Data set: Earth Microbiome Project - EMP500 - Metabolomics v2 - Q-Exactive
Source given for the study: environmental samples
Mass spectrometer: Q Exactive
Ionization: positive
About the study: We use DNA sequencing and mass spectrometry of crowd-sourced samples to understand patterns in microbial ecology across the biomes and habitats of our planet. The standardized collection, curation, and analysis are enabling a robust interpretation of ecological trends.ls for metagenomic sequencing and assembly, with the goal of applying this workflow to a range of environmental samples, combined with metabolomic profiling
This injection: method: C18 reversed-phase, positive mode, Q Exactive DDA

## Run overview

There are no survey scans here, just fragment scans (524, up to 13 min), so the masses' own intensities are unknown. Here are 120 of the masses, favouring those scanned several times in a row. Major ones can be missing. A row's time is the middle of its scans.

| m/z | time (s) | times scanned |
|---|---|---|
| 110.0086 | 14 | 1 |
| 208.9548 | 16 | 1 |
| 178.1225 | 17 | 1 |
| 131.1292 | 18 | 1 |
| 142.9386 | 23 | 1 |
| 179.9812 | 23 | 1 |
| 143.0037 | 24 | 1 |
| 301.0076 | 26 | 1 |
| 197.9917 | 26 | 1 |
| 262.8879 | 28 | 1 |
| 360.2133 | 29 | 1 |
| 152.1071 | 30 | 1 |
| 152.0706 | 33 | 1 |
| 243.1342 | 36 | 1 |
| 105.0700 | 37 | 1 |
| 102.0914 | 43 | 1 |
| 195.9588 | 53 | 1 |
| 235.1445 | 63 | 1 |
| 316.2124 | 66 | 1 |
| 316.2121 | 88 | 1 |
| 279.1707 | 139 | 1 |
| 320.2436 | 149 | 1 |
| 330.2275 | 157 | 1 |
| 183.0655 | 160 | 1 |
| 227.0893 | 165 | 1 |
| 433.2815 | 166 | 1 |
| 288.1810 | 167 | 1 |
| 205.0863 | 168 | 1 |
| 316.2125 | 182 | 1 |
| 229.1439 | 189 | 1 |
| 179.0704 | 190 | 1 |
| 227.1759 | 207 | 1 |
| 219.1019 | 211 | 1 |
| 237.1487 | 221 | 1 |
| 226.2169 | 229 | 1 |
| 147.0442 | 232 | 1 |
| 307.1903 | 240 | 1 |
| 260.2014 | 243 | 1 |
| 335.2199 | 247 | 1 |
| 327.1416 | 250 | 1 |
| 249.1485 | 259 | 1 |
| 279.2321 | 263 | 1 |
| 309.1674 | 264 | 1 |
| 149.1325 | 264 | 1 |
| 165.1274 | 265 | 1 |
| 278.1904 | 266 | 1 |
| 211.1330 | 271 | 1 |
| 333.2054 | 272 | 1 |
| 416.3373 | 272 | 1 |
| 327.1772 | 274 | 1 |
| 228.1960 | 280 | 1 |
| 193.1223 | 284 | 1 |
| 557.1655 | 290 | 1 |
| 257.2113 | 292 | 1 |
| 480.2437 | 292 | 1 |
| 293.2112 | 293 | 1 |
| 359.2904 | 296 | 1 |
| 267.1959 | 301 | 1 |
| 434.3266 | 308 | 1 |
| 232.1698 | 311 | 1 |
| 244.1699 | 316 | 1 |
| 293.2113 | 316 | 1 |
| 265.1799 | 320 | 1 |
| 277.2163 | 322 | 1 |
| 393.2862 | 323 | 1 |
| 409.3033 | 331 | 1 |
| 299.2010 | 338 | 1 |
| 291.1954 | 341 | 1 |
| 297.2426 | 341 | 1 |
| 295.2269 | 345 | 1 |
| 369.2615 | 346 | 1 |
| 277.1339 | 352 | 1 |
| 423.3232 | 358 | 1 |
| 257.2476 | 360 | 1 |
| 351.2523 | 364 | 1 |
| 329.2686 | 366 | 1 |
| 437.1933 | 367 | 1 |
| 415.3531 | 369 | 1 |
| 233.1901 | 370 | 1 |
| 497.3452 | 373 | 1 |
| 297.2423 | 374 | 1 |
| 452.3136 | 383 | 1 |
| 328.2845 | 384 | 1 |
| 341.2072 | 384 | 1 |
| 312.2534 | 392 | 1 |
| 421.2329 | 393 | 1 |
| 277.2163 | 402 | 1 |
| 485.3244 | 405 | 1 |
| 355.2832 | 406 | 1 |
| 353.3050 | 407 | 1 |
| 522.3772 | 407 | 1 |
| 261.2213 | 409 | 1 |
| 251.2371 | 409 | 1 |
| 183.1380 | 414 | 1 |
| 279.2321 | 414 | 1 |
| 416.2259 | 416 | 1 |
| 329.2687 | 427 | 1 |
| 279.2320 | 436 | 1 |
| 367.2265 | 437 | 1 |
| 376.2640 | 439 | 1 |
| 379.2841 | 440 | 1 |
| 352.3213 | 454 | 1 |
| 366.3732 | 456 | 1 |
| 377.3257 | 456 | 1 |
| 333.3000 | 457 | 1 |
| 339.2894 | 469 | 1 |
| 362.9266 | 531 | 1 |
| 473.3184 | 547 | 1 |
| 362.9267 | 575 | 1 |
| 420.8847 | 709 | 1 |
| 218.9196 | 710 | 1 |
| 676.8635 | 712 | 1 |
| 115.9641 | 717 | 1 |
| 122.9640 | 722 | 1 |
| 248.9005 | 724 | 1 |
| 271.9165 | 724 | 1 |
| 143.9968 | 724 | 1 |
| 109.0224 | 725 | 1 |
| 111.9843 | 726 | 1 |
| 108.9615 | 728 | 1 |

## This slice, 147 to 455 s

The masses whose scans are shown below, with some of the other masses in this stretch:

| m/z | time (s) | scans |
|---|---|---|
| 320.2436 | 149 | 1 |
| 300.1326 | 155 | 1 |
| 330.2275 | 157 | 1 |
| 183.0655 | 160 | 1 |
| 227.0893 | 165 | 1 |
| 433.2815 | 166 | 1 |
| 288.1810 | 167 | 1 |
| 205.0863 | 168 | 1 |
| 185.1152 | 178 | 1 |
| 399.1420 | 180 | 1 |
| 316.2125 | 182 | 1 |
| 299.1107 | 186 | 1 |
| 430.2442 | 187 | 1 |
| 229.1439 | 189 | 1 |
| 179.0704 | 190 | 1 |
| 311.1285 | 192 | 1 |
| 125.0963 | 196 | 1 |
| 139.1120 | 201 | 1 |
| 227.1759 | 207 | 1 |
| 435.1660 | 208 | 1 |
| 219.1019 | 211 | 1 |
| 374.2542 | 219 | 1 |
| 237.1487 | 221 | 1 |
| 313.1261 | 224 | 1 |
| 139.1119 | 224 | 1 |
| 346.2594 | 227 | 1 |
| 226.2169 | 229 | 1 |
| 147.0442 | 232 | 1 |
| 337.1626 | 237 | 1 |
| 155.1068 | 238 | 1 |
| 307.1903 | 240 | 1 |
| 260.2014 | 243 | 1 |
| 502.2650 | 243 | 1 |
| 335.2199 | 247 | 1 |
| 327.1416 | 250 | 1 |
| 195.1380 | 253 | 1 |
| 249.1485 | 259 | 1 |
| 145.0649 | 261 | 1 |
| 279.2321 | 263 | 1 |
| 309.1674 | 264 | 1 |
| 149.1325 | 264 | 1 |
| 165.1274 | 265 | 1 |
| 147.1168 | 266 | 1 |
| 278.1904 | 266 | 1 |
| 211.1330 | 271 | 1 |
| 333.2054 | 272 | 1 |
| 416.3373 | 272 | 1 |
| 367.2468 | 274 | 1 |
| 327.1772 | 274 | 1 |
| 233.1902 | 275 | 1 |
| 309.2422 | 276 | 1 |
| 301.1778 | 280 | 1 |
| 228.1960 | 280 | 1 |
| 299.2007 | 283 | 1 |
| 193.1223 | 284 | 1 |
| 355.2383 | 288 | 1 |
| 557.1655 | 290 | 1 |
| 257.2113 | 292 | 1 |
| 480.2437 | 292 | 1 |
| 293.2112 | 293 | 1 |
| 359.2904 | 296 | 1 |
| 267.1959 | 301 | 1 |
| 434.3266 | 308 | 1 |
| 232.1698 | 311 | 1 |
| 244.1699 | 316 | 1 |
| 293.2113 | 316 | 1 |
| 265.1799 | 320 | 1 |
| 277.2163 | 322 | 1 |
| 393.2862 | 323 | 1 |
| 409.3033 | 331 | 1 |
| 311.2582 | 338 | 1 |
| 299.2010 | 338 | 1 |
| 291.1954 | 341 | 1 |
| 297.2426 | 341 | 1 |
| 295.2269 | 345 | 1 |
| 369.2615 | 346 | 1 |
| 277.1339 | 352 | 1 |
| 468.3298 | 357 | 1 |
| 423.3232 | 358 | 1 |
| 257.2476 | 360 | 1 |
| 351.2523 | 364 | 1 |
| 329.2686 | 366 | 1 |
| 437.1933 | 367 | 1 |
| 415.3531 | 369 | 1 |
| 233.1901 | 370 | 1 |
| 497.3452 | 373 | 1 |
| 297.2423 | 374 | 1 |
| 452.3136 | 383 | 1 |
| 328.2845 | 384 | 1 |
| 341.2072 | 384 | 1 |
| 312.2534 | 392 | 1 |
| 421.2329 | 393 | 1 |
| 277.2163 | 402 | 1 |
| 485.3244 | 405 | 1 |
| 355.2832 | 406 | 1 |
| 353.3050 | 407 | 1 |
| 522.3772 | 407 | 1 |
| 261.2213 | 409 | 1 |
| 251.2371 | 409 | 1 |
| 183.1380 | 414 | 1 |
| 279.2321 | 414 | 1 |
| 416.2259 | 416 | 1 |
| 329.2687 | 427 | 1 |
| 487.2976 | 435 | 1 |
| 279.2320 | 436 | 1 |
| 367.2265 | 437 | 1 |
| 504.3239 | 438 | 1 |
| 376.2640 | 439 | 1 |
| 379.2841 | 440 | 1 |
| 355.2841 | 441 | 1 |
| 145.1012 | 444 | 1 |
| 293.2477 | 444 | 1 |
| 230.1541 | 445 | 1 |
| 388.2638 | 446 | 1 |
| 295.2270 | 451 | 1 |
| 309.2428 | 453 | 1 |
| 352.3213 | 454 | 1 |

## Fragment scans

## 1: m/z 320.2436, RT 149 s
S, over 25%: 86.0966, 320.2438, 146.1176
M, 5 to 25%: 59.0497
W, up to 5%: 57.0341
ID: Tentative formulas, best first: C16H34NO5+, score 0.53. If C16H34NO5+: assigned product ions: 59.0497 C3H7O+, 57.0341 C3H5O+.

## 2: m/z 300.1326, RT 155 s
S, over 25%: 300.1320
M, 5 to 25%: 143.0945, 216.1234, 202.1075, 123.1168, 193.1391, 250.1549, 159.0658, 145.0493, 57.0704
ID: Low-mass fragments fit 123.1168 C9H15+.

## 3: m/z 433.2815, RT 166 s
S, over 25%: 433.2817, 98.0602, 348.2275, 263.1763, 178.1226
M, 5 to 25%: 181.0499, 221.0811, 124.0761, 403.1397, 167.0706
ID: [M+H]+ of C23H36N4O4; best candidate, uncertain: O=C1CCCN1CCC(CC(CCN1CCCC1=O)N1CCCC1=O)N1CCCC1=O. Confidence 0.67.
Chance of each structure for C23H36N4O4 [M+H]+: O=C1CCCN1CCC(CC(CCN1CCCC1=O)N1CCCC1=O)N1CCCC1=O, p=0.67; something else, p=0.33
Peak assignments: 98.0602 = C5H8NO+; 124.0761 = C7H10NO+; 167.0706 = C9H11O3+; 178.1226 = C11H16NO+; 181.0499 = C9H9O4+; 221.0811 = C12H13O4+; 263.1763 = C15H23N2O2+; 348.2275 = C19H30N3O3+ (C4H7NO lost); 433.2817 = precursor

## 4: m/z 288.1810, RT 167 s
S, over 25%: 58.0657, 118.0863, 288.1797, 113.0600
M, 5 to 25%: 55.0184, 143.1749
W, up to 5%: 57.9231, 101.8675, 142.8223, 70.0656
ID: Best ion formula, uncertain: C14H26NO5+. Confidence 0.68.
Peak assignments: 55.0184 = C3H3O+; 58.0657 = C3H8N+; 70.0656 = C4H8N+; 113.0600 = C6H9O2+; 118.0863 = C5H12NO2+; 288.1797 = precursor

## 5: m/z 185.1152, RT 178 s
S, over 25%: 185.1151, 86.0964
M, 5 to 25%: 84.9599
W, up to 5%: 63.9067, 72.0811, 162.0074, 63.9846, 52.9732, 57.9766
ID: No annotation.

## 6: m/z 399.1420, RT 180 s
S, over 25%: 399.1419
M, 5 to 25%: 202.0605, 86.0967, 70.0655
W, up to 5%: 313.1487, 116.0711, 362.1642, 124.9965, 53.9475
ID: Low-mass fragments fit 116.0711 C5H10NO2+, 86.0967 C5H12N+, 70.0655 C4H8N+.

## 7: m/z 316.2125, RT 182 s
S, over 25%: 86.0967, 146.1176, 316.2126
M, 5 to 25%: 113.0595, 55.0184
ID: C16H30NO5+; most likely C16H29NO5 as [M+H]+. No structure assigned. A better scan would help confirm this. Confidence 0.80.
Chance of each structure for C16H29NO5 [M+H]+: CC(C)CC(NC(=O)CCCCCCCCC(=O)O)C(=O)O (in silico), p=0.08; CCC(C)C(NC(=O)CCCCCCCCC(=O)O)C(=O)O (in silico), p=0.04; something else, p=0.88
Peak assignments: 55.0184 = C3H3O+; 86.0967 = C5H12N+; 113.0595 = C6H9O2+; 146.1176 = C7H16NO2+; 316.2126 = precursor

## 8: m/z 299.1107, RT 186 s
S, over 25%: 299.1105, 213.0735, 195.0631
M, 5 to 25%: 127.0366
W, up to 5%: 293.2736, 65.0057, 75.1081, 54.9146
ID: [M+Na]+ of C12H20O7, probably 3R-[3R-(3R-Hydroxybutyryloxy)-butyryloxy)buteric acid, CC(O)CC(=O)OC(C)CC(=O)OC(C)CC(=O)O. Confidence 0.71.
Chance of each structure for C12H20O7 [M+Na]+: 3R-[3R-(3R-Hydroxybutyryloxy)-butyryloxy)buteric acid, CC(O)CC(=O)OC(C)CC(=O)OC(C)CC(=O)O, p=0.71; something else, p=0.29
Peak assignments: 127.0366 = C4H8NaO3+; 195.0631 = C8H12NaO4+; 213.0735 = C8H14NaO5+ (C4H6O2 lost); 299.1105 = precursor

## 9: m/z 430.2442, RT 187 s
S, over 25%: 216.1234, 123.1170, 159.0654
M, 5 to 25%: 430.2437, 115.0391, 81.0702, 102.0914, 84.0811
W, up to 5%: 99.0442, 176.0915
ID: [M+H]+ of C21H35NO8, probably COC(=O)CCC(=O)OCCN1C(C)(C)CC(OC(=O)CCC(=O)OC)CC1(C)C. Confidence 0.78. Likely class: Carboxylic acids and derivatives.
Chance of each structure for C21H35NO8 [M+H]+: COC(=O)CCC(=O)OCCN1C(C)(C)CC(OC(=O)CCC(=O)OC)CC1(C)C, p=0.78; something else, p=0.22
Peak assignments: 81.0702 = C6H9+; 84.0811 = C5H10N+ tetrahydropyridinium (piperidine type); 99.0442 = C5H7O2+; 102.0914 = C5H12NO+; 115.0391 = C5H7O3+; 123.1170 = C9H15+; 159.0654 = C7H11O4+; 176.0915 = C7H14NO4+; 216.1234 = C10H18NO4+; 430.2437 = precursor

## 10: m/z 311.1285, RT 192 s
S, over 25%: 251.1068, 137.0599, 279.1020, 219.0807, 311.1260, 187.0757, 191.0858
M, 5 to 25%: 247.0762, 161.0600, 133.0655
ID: Mass differences fit CH4O to 279.1020, C2H4O2 to 251.1068. Tentative formulas, best first: C19H19O4+, score 0.75. If C19H19O4+: assigned product ions: 279.1020 C18H15O3+, 251.1068 C17H15O2+, 247.0762 C17H11O2+, 219.0807 C16H11O+, 191.0858 C15H11+, 187.0757 C12H11O2+, 161.0600 C10H9O2+, 137.0599 C8H9O2+, 133.0655 C9H9O+.

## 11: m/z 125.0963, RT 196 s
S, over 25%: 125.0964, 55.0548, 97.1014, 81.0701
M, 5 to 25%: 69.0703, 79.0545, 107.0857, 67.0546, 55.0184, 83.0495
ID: C8H13O+; most likely C8H12O as [M+H]+. No structure assigned. Confidence 0.78.
Peak assignments: 55.0184 = C3H3O+ (C5H10 lost); 55.0548 = C4H7+ (C4H6O lost); 67.0546 = C5H7+ (C3H6O lost); 69.0703 = C5H9+ (C3H4O lost); 79.0545 = C6H7+ (C2H6O lost); 81.0701 = C6H9+ (C2H4O lost); 83.0495 = C5H7O+ (C3H6 lost); 97.1014 = C7H13+ (CO lost); 107.0857 = C8H11+ (H2O lost); 125.0964 = precursor

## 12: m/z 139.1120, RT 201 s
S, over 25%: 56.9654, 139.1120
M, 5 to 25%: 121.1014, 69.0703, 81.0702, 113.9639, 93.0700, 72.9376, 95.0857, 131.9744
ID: The ion is C9H15O+. Much of the strong signal is not assigned to this ion.

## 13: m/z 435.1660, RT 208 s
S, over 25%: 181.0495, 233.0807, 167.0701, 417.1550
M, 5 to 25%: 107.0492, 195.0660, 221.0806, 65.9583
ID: [M+H]+ of C22H26O9; best candidate, uncertain: Ciwujiatone, COc1cc(C(=O)C2COC(c3cc(OC)c(O)c(OC)c3)C2CO)cc(OC)c1O. Confidence 0.64. Likely class: Furanoid lignans.
Chance of each structure for C22H26O9 [M+H]+: Ciwujiatone, COc1cc(C(=O)C2COC(c3cc(OC)c(O)c(OC)c3)C2CO)cc(OC)c1O, p=0.64; something else, p=0.36
Peak assignments: 107.0492 = C7H7O+; 167.0701 = C9H11O3+; 181.0495 = C9H9O4+; 195.0660 = C10H11O4+; 221.0806 = C12H13O4+; 233.0807 = C13H13O4+; 417.1550 = C22H25O8+ (H2O lost)

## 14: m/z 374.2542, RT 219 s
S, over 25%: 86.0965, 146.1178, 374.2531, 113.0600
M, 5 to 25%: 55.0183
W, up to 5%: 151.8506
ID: C19H36NO6+; most likely C19H35NO6 as [M+H]+. No structure assigned. A better scan would help confirm this. Confidence 0.87.
Peak assignments: 55.0183 = C3H3O+; 86.0965 = C5H12N+; 113.0600 = C6H9O2+; 146.1178 = C7H16NO2+; 374.2531 = precursor

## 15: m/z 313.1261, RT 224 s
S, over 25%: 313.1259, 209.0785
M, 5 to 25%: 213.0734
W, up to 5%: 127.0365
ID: [M+Na]+ of C13H22O7; best candidate, uncertain: COC(=O)CC(C)OC(=O)CC(C)OC(=O)CC(C)O. Confidence 0.61.
Chance of each structure for C13H22O7 [M+Na]+: COC(=O)CC(C)OC(=O)CC(C)OC(=O)CC(C)O, p=0.61; something else, p=0.39
Peak assignments: 127.0365 = C4H8NaO3+; 209.0785 = C9H14NaO4+; 213.0734 = C8H14NaO5+; 313.1259 = precursor

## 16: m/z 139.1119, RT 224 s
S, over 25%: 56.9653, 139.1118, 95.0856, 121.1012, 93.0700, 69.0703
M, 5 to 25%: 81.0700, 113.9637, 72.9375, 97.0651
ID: The ion is C9H15O+. Confidence 1.00.
Chance of each structure: Trans,cis-2,6-Nonadienal, CCC=CCCC=CC=O as [M+H]+, p=0.10; 4-Hydroxynonenal, CCCCCC(O)C=CC=O as [M+H-H2O]+, p=0.05; 2-prop-2-enylcyclohexan-1-one, C=CCC1CCCCC1=O as [M+H]+, p=0.03; something else, p=0.82
Peak assignments: 69.0703 = C5H9+ (C4H6O lost); 81.0700 = C6H9+ (C3H6O lost); 93.0700 = C7H9+ (C2H6O lost); 95.0856 = C7H11+ (C2H4O lost); 97.0651 = C6H9O+ (C3H6 lost); 121.1012 = C9H13+ (H2O lost); 139.1118 = precursor

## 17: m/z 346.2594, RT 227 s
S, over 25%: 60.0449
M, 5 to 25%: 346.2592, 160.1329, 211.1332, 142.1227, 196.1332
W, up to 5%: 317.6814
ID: C18H36NO5+; most likely C18H35NO5 as [M+H]+. No structure assigned. A better scan would help confirm this. Confidence 0.83.
Chance of each structure for C18H35NO5 [M+H]+: Broussonetine D, O=C(CCCCO)CCCCCCCCC1NC(CO)C(O)C1O, p=0.06; Broussonetine C, O=C(CCCO)CCCCCCCCCC1NC(CO)C(O)C1O, p=0.05; something else, p=0.89
Peak assignments: 60.0449 = C2H6NO+; 142.1227 = C8H16NO+; 160.1329 = C8H18NO2+; 346.2592 = precursor

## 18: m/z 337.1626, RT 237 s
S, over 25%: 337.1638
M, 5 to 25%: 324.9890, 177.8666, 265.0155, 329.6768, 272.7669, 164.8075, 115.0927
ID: Best ion formula, uncertain: C16H26NaO6+. A better scan would help confirm this.

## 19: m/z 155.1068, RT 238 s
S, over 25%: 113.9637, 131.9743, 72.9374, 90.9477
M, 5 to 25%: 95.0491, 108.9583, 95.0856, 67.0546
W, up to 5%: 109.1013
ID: C9H15O2+; most likely C9H14O2 as [M+H]+. No structure assigned. Much of the strong signal is not assigned to this ion.

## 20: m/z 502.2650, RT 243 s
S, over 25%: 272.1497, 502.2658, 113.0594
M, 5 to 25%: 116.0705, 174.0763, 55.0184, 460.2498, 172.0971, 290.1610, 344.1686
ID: Tentative formulas, best first: C24H40NO10+, score 0.73. If C24H40NO10+: fragment formulas: 290.1610 C13H24NO6+, 272.1497 C13H22NO5+, 174.0763 C7H12NO4+, 172.0971 C8H14NO3+, 113.0594 C6H9O2+, 55.0184 C3H3O+.

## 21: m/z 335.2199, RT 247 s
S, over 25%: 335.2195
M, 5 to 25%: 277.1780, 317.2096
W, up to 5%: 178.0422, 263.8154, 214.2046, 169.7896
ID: Best ion formula, uncertain: C18H32NaO4+. Confidence 0.73.
Peak assignments: 277.1780 = C15H26NaO3+ (C3H6O lost); 317.2096 = C18H30NaO3+ (H2O lost); 335.2195 = precursor

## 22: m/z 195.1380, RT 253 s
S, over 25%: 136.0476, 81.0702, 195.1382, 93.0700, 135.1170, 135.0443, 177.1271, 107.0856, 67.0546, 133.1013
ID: The ion is C12H19O2+. Confidence 1.00.
Peak assignments: 67.0546 = C5H7+; 81.0702 = C6H9+; 93.0700 = C7H9+; 107.0856 = C8H11+ (C4H8O2 lost); 133.1013 = C10H13+ (C2H6O2 lost); 135.1170 = C10H15+ (C2H4O2 lost); 177.1271 = C12H17O+ (H2O lost); 195.1382 = precursor

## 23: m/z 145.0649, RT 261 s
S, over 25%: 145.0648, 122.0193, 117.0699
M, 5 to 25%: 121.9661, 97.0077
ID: The ion is C10H9O+. This ion alone may not settle the call.

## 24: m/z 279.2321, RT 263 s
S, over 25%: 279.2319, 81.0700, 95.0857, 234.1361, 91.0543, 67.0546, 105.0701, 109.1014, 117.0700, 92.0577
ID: Low-mass fragments fit 109.1014 C8H13+, 105.0701 C8H9+, 95.0857 C7H11+, 91.0543 C7H7+, 81.0700 C6H9+, 67.0546 C5H7+.

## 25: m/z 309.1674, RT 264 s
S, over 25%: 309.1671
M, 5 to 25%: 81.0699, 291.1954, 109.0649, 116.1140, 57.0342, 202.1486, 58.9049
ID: The ion is C15H26NaO5+. This ion alone may not settle the call.

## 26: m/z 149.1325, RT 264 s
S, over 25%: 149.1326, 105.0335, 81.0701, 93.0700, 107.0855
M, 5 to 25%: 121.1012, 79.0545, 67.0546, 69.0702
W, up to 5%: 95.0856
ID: The ion is C11H17+. Confidence 1.00.
Peak assignments: 67.0546 = C5H7+ (C6H10 lost); 69.0702 = C5H9+ (C6H8 lost); 79.0545 = C6H7+ (C5H10 lost); 81.0701 = C6H9+ (C5H8 lost); 93.0700 = C7H9+ (C4H8 lost); 95.0856 = C7H11+ (C4H6 lost); 107.0855 = C8H11+ (C3H6 lost); 121.1012 = C9H13+ (C2H4 lost); 149.1326 = precursor

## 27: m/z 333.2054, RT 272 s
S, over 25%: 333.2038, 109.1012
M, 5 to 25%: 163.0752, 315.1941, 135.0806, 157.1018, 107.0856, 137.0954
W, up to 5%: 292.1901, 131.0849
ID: Mass differences fit H2O to 315.1941. Low-mass fragments fit 157.1018 C12H13+, 135.0806 C9H11O+, 109.1012 C8H13+, 107.0856 C8H11+.

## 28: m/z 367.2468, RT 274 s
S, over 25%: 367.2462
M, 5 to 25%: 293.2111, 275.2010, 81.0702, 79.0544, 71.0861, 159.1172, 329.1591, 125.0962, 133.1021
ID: Best ion formula, uncertain: C21H35O5+. A better scan would help confirm this. Confidence 0.84.
Peak assignments: 71.0861 = C5H11+; 79.0544 = C6H7+; 81.0702 = C6H9+; 125.0962 = C8H13O+; 133.1021 = C10H13+; 159.1172 = C12H15+; 275.2010 = C18H27O2+ (C3H8O3 lost); 293.2111 = C18H29O3+ (C3H6O2 lost); 367.2462 = precursor

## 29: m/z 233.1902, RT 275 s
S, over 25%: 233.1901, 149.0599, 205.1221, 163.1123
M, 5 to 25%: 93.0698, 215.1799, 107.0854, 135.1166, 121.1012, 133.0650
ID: The ion is C16H25O+. Confidence 1.00.
Peak assignments: 93.0698 = C7H9+; 107.0854 = C8H11+; 121.1012 = C9H13+; 133.0650 = C9H9O+; 135.1166 = C10H15+ (C6H10O lost); 163.1123 = C11H15O+ (C5H10 lost); 215.1799 = C16H23+ (H2O lost); 233.1901 = precursor

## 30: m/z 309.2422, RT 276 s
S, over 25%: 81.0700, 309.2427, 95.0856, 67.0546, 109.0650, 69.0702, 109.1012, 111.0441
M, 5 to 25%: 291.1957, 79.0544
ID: Tentatively the lipid MG 16:2 (C19H34O4, [M+H-H2O]+). Confidence 0.56.
Peak assignments: 67.0546 = C5H7+; 69.0702 = C5H9+; 79.0544 = C6H7+; 81.0700 = C6H9+; 95.0856 = C7H11+; 109.0650 = C7H9O+; 109.1012 = C8H13+; 111.0441 = C6H7O2+; 309.2427 = precursor

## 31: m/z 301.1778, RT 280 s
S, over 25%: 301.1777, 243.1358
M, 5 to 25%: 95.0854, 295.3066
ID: Best ion formula, uncertain: C17H26NaO3+. Confidence 0.90.
Peak assignments: 95.0854 = C7H11+; 243.1358 = C14H20NaO2+ (C3H6O lost); 301.1777 = precursor

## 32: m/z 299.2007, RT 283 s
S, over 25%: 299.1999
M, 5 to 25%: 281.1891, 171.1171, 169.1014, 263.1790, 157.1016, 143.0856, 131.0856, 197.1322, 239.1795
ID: The ion is C20H27O2+. Confidence 1.00.
Peak assignments: 131.0856 = C10H11+; 143.0856 = C11H11+; 157.1016 = C12H13+; 169.1014 = C13H13+; 171.1171 = C13H15+; 197.1322 = C15H17+; 239.1795 = C18H23+ (C2H4O2 lost); 263.1790 = C20H23+ (2 H2O lost); 299.1999 = precursor

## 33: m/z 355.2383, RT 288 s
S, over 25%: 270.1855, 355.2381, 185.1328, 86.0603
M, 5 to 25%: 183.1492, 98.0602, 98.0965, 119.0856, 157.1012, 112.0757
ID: Best ion formula, uncertain: C22H31N2O2+. Confidence 0.82.
Peak assignments: 86.0603 = C4H8NO+; 98.0602 = C5H8NO+; 98.0965 = C6H12N+; 112.0757 = C6H10NO+; 119.0856 = C9H11+; 157.1012 = C12H13+; 183.1492 = C10H19N2O+; 185.1328 = C14H17+; 270.1855 = C18H24NO+ (C4H7NO lost); 355.2381 = precursor

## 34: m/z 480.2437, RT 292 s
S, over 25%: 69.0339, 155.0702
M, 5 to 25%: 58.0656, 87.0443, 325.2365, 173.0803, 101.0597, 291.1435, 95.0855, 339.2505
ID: The ion is C21H38NO11+. Confidence 0.92. Likely class: Carboxylic acids and derivatives. A better scan would help confirm this.
Peak assignments: 69.0339 = C4H5O+; 87.0443 = C4H7O2+; 95.0855 = C7H11+; 101.0597 = C5H9O2+; 155.0702 = C8H11O3+; 173.0803 = C8H13O4+; 291.1435 = C13H23O7+

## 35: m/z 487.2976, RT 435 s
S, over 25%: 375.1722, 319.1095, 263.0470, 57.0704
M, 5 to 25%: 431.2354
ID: [M+H]+ of C29H43O4P; best candidate, uncertain: CC(C)(C)c1cc2c(c(C(C)(C)C)c1)OP(=O)(O)Oc1c(cc(C(C)(C)C)cc1C(C)(C)C)C2. Confidence 0.53. Likely class: Organic phosphoric acids and derivatives.
Chance of each structure for C29H43O4P [M+H]+: CC(C)(C)c1cc2c(c(C(C)(C)C)c1)OP(=O)(O)Oc1c(cc(C(C)(C)C)cc1C(C)(C)C)C2, p=0.53; CC(C)(C)c1ccc2c(C(C)(C)C)c1Cc1c(C(C)(C)C)ccc(c1C(C)(C)C)OP(=O)(O)O2, p=0.04; COP1(=O)Oc2c(cc(C(C)(C)C)cc2C(C)(C)C)-c2cc(C(C)(C)C)cc(C(C)(C)C)c2O1, p=0.04; CC(C)(C)c1cc2c(c(C(C)(C)C)c1)Cc1c(cc(C(C)(C)C)cc1C(C)(C)C)OP(=O)(O)O2, p=0.04; something else, p=0.35
Peak assignments: 57.0704 = C4H9+; 263.0470 = C13H12O4P+; 319.1095 = C17H20O4P+; 375.1722 = C21H28O4P+; 431.2354 = C25H36O4P+ (C4H8 lost)

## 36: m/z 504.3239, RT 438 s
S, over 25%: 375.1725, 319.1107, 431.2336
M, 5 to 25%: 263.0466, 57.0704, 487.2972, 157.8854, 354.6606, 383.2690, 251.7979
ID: Comes out with scan 35, and together they fit one molecule, C29H43O4P, as [M+H]+ there and [M+NH4]+ here. [M+NH4]+ of C29H43O4P; best candidate, uncertain: CC(C)(C)c1cc2c(c(C(C)(C)C)c1)OP(=O)(O)Oc1c(cc(C(C)(C)C)cc1C(C)(C)C)C2. Confidence 0.62.
Chance of each structure for C29H43O4P [M+NH4]+: CC(C)(C)c1cc2c(c(C(C)(C)C)c1)OP(=O)(O)Oc1c(cc(C(C)(C)C)cc1C(C)(C)C)C2, p=0.62; something else, p=0.38
Peak assignments: 57.0704 = C4H9+; 263.0466 = C13H12O4P+; 375.1725 = C21H28O4P+; 431.2336 = C25H36O4P+ (C4H11N lost); 487.2972 = C29H44O4P+ (NH3 lost)

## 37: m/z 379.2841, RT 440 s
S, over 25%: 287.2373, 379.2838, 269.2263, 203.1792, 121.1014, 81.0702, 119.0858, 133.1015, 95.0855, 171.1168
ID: C23H39O4+; most likely C23H38O4 as [M+H]+. No structure assigned. Confidence 0.99. Likely class: Glycerolipids.
Peak assignments: 81.0702 = C6H9+; 95.0855 = C7H11+; 119.0858 = C9H11+; 121.1014 = C9H13+; 133.1015 = C10H13+; 171.1168 = C13H15+; 203.1792 = C15H23+; 269.2263 = C20H29+; 287.2373 = C20H31O+ (C3H8O3 lost); 379.2838 = precursor

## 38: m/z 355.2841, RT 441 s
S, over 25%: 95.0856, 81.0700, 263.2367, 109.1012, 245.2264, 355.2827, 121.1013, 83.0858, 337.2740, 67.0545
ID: C21H39O4+; most likely C21H38O4 as [M+H]+. No structure assigned. Confidence 0.97.
Peak assignments: 67.0545 = C5H7+; 81.0700 = C6H9+; 83.0858 = C6H11+; 95.0856 = C7H11+; 109.1012 = C8H13+; 121.1013 = C9H13+; 245.2264 = C18H29+; 263.2367 = C18H31O+ (C3H8O3 lost); 337.2740 = C21H37O3+ (H2O lost); 355.2827 = precursor

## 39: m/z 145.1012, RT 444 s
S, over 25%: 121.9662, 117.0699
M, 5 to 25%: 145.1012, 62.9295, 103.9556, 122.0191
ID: The ion is C11H13+. A better scan would help confirm this. Much of the strong signal is not assigned to this ion.

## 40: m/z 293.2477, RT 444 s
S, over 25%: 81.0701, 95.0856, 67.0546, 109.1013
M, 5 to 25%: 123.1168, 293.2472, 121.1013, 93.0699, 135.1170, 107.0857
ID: Tentatively the lipid FA 18:3 methyl ester (C19H32O2, [M+H]+). Confidence 0.59.
Peak assignments: 67.0546 = C5H7+; 81.0701 = C6H9+; 93.0699 = C7H9+; 95.0856 = C7H11+; 107.0857 = C8H11+; 109.1013 = C8H13+; 121.1013 = C9H13+; 123.1168 = C9H15+; 135.1170 = C10H15+; 293.2472 = precursor

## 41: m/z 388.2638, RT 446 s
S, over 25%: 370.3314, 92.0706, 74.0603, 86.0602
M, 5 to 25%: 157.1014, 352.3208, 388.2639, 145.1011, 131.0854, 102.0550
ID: The ion is C27H34NO+. A better scan would help confirm this. Much of the strong signal is not assigned to this ion.

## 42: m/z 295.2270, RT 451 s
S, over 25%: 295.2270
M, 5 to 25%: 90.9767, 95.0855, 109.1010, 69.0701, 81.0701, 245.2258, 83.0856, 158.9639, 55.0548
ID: The ion is C18H31O3+. Confidence 0.98.
Peak assignments: 55.0548 = C4H7+; 69.0701 = C5H9+; 81.0701 = C6H9+; 83.0856 = C6H11+; 95.0855 = C7H11+; 109.1010 = C8H13+; 295.2270 = precursor

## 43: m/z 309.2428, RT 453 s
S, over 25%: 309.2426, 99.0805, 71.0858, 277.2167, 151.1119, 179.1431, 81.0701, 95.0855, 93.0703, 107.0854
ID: Tentatively the lipid FA 18:3;O methyl ester (C19H32O3, [M+H]+). Confidence 0.63.
Peak assignments: 71.0858 = C5H11+; 81.0701 = C6H9+; 93.0703 = C7H9+; 95.0855 = C7H11+; 99.0805 = C6H11O+; 107.0854 = C8H11+; 151.1119 = C10H15O+; 179.1431 = C12H19O+; 277.2167 = C18H29O2+ (CH4O lost); 309.2426 = precursor

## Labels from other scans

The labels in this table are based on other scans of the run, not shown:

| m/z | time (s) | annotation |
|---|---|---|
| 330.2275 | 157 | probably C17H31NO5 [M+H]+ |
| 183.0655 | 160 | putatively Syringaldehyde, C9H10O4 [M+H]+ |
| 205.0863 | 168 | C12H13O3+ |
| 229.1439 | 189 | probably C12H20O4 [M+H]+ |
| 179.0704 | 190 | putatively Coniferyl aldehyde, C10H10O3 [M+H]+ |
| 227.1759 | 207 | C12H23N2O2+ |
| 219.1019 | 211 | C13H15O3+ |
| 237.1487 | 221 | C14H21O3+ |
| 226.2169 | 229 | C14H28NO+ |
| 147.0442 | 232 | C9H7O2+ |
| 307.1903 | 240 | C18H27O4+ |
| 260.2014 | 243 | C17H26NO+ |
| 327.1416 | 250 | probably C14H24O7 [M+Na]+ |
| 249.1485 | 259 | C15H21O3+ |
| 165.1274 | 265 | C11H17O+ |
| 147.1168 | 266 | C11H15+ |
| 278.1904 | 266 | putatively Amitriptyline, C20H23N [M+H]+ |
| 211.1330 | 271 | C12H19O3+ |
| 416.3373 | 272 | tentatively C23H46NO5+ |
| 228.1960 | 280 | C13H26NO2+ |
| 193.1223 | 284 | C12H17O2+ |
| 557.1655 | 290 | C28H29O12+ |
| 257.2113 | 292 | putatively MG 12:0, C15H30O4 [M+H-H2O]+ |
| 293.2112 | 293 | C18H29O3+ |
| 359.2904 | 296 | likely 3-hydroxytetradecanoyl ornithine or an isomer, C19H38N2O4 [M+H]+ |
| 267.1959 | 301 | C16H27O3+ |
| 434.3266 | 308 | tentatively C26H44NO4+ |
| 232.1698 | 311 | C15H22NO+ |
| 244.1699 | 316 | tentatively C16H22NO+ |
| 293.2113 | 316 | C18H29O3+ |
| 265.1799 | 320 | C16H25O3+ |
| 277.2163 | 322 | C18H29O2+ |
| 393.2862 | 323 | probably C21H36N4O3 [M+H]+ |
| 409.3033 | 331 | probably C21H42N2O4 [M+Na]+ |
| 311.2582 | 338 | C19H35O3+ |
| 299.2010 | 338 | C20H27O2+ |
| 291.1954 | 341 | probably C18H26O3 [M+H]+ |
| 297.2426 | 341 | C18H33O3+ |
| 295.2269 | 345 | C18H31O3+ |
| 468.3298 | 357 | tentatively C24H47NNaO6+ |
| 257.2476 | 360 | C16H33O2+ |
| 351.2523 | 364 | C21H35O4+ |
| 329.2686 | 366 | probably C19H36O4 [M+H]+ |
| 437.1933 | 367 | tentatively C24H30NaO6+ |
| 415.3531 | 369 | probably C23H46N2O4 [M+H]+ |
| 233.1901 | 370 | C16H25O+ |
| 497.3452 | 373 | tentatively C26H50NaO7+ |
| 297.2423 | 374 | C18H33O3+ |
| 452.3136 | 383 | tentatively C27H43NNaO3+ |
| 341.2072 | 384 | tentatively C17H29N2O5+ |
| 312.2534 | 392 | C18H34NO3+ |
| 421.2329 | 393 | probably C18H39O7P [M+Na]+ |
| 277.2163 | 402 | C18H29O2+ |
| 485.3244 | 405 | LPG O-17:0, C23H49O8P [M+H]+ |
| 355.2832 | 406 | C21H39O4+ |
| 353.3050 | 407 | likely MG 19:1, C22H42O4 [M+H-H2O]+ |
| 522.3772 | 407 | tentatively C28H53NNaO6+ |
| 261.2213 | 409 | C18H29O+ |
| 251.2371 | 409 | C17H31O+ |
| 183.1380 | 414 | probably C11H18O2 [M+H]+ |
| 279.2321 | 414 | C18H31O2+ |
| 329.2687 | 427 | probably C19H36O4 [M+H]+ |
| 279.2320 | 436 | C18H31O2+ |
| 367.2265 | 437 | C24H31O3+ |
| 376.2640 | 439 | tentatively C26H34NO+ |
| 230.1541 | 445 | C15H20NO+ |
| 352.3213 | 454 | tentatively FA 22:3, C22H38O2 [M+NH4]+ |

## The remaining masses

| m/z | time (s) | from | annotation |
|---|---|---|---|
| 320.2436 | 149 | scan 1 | unassigned |
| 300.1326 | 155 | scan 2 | unassigned |
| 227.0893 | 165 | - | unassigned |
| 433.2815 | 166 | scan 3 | tentatively O=C1CCCN1CCC(CC(CCN1CCCC1=O)N1CCCC1=O)N1CCCC1=O, C23H36N4O4 [M+H]+, usually a lab contaminant |
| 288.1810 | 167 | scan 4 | tentatively C14H26NO5+ |
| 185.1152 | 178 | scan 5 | unassigned |
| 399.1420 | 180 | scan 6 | unassigned |
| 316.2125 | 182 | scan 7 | probably C16H29NO5 [M+H]+ |
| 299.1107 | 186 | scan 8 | likely 3R-[3R-(3R-Hydroxybutyryloxy)-butyryloxy)buteric acid, C12H20O7 [M+Na]+ |
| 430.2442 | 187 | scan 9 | likely COC(=O)CCC(=O)OCCN1C(C)(C)CC(OC(=O)CCC(=O)OC)CC1(C)C, C21H35NO8 [M+H]+, usually a lab contaminant |
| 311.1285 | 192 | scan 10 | unassigned |
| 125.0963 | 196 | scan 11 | probably C8H12O [M+H]+ |
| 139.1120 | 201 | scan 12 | probably C9H15O+ (the spectrum may be mixed) |
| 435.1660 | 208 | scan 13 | tentatively Ciwujiatone, C22H26O9 [M+H]+ |
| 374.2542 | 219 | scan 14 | probably C19H35NO6 [M+H]+ |
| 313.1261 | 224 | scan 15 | tentatively COC(=O)CC(C)OC(=O)CC(C)OC(=O)CC(C)O, C13H22O7 [M+Na]+ |
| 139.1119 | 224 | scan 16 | C9H15O+ |
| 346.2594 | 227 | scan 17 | probably C18H35NO5 [M+H]+ |
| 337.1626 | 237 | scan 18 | tentatively C16H26NaO6+ |
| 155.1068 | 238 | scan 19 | probably C9H14O2 [M+H]+ (the spectrum may be mixed) |
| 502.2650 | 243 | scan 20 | unassigned |
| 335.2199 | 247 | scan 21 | tentatively C18H32NaO4+ |
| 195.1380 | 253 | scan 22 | C12H19O2+ |
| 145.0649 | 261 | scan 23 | probably C10H9O+ |
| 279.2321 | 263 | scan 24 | unassigned |
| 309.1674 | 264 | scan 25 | probably C15H26NaO5+ |
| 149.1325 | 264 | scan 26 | C11H17+ |
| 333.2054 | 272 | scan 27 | unassigned |
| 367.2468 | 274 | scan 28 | tentatively C21H35O5+ |
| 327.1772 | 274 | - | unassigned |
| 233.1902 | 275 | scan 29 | C16H25O+ |
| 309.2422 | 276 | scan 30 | tentatively MG 16:2, C19H34O4 [M+H-H2O]+ |
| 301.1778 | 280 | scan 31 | tentatively C17H26NaO3+ |
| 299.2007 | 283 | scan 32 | C20H27O2+ |
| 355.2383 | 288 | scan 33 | tentatively C22H31N2O2+ |
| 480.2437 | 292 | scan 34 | probably C21H38NO11+ |
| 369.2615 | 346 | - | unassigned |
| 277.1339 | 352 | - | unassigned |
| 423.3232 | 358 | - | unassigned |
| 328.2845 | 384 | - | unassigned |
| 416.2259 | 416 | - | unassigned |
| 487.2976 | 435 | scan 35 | tentatively CC(C)(C)c1cc2c(c(C(C)(C)C)c1)OP(=O)(O)Oc1c(cc(C(C)(C)C)cc1C(C)(C)C)C2, C29H43O4P [M+H]+, usually a lab contaminant |
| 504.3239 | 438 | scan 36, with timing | probably [M+NH4]+ of the molecule that gives 487.2976 (C29H43O4P), usually a lab contaminant |
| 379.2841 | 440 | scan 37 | probably C23H38O4 [M+H]+ |
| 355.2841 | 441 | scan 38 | probably C21H38O4 [M+H]+ |
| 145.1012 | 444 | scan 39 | probably C11H13+ (the spectrum may be mixed) |
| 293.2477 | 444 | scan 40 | tentatively FA 18:3 methyl ester, C19H32O2 [M+H]+ |
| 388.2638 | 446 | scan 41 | probably C27H34NO+ (the spectrum may be mixed) |
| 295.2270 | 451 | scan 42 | C18H31O3+ |
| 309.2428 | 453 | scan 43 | tentatively FA 18:3;O methyl ester, C19H32O3 [M+H]+ |

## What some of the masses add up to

- At 435 s, 2 masses probably come from one molecule, tentatively CC(C)(C)c1cc2c(c(C(C)(C)C)c1)OP(=O)(O)Oc1c(cc(C(C)(C)C)cc1C(C)(C)C)C2 (C29H43O4P), usually a lab contaminant: 487.2976 [M+H]+ and 504.3239 [M+NH4]+.